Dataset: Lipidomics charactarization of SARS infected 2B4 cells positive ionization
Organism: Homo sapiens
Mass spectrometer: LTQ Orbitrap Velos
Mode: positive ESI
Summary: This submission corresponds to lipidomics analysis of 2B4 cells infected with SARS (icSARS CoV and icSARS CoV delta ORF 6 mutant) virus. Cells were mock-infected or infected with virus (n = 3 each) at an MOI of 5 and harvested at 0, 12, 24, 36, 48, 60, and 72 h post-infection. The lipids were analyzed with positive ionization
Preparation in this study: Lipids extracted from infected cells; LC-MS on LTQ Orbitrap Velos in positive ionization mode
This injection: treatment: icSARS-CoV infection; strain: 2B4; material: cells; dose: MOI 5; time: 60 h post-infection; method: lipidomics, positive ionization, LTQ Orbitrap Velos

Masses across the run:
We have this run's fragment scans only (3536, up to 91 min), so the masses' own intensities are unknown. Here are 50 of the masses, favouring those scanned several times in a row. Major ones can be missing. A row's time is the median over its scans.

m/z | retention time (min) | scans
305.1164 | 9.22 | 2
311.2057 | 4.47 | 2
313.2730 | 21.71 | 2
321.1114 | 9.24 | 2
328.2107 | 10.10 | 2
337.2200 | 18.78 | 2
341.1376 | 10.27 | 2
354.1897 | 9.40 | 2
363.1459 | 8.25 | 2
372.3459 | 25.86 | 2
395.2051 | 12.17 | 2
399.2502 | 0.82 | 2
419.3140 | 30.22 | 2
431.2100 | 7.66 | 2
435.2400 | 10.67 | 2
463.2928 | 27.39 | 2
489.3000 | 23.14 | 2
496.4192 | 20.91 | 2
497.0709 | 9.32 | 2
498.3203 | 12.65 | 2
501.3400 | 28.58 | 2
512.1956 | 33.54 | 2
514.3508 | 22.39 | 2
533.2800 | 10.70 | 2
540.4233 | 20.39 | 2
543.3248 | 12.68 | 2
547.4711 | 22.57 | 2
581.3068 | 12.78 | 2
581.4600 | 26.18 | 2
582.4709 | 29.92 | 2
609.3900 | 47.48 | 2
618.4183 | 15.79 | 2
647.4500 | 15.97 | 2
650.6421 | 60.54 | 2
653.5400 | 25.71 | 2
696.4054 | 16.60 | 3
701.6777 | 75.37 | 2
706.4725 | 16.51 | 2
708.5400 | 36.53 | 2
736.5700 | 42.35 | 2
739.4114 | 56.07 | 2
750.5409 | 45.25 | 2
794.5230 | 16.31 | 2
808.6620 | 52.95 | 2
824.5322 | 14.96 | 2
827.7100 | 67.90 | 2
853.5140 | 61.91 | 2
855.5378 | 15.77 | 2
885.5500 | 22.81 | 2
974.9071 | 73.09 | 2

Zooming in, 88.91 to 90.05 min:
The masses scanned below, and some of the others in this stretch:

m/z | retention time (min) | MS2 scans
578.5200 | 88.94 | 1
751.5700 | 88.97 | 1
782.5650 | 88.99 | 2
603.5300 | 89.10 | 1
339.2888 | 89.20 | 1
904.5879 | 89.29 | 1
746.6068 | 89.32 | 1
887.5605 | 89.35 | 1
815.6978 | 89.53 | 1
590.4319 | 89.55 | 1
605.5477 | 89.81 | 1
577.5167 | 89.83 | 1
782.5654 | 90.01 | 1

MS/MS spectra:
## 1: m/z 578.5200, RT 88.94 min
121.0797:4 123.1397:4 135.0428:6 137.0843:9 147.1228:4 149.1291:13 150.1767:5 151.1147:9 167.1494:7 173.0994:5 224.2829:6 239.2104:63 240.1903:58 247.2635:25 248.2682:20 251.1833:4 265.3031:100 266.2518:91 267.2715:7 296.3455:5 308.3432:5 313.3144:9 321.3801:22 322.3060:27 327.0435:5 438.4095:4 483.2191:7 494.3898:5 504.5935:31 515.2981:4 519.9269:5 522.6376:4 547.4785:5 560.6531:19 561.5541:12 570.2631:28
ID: Ion formula probably C37H69O4+. What was isolated is the M+1 isotope of that ion.

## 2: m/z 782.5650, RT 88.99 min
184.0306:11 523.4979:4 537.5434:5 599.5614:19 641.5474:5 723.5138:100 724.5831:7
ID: Ion formula probably C44H81NO8P+. This scan alone may not settle the call.

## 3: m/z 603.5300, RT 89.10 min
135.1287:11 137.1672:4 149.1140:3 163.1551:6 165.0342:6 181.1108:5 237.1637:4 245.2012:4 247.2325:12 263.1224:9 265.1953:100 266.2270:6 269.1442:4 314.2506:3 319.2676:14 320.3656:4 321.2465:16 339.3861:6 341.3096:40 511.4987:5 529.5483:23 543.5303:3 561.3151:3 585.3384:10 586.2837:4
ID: Composition C39H71O4+; not identified further. This scan alone may not settle the call.

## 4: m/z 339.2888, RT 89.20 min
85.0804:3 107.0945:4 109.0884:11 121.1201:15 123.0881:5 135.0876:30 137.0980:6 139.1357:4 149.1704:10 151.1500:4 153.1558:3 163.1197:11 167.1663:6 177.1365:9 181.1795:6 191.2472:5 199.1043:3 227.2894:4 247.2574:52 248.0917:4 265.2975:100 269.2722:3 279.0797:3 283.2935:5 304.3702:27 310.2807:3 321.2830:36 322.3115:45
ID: Ion formula probably C21H39O3+. This scan alone may not settle the call. Some main peaks are unassigned, so the spectrum may be mixed.

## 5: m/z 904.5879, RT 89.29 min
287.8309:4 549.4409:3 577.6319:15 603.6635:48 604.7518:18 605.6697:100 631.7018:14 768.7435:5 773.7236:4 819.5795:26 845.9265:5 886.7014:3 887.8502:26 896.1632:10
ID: Ion formula probably C47H87NO13P+. Some main peaks are unassigned, so the spectrum may be mixed.

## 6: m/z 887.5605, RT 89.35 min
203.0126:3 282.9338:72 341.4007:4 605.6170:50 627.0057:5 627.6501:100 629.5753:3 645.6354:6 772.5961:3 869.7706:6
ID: Ion formula probably C47H84O13P+. This scan alone may not settle the call.

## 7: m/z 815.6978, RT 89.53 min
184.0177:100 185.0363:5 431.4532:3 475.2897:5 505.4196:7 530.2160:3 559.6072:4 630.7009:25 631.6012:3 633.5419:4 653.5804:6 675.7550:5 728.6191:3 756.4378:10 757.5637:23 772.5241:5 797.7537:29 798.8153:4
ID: Ion formula probably C47H96N2O6P+.

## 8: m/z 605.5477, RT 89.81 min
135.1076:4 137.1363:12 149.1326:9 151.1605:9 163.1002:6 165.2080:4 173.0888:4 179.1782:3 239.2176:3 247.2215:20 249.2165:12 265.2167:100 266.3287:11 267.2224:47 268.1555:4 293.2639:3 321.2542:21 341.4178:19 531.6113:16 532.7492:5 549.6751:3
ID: Ion formula probably C39H73O4+.

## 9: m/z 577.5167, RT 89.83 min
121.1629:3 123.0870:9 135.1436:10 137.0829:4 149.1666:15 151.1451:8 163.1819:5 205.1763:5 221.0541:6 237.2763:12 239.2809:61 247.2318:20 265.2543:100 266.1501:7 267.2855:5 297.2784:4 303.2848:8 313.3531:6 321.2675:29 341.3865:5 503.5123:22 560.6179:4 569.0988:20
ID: Composition C37H69O4+; not identified further. This scan alone may not settle the call.

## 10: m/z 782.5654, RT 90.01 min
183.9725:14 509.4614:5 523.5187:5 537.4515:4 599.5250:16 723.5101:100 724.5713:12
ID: Ion formula probably C44H81NO8P+. Some main peaks are unassigned, so the spectrum may be mixed.

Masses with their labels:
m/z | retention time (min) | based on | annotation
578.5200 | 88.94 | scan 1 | perhaps an isotope peak of C37H69O4+
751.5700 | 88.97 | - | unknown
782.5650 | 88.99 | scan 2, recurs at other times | tentatively C44H81NO8P+ (perhaps background, or a peak's tail)
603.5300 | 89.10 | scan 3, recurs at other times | probably C39H71O4+ (perhaps background, or a peak's tail)
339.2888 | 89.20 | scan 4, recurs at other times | tentatively C21H39O3+ (the spectrum may be mixed) (perhaps background, or a peak's tail)
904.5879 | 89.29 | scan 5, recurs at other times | tentatively C47H87NO13P+ (the spectrum may be mixed) (perhaps background, or a peak's tail)
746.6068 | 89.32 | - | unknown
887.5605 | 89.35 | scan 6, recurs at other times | tentatively C47H84O13P+ (perhaps background, or a peak's tail)
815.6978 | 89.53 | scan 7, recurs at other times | tentatively C47H96N2O6P+ (perhaps background, or a peak's tail)
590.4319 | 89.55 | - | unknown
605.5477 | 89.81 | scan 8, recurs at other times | tentatively C39H73O4+ (perhaps background, or a peak's tail)
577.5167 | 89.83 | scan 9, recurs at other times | probably C37H69O4+ (perhaps background, or a peak's tail)
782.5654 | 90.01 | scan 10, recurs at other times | tentatively C44H81NO8P+ (the spectrum may be mixed) (perhaps background, or a peak's tail)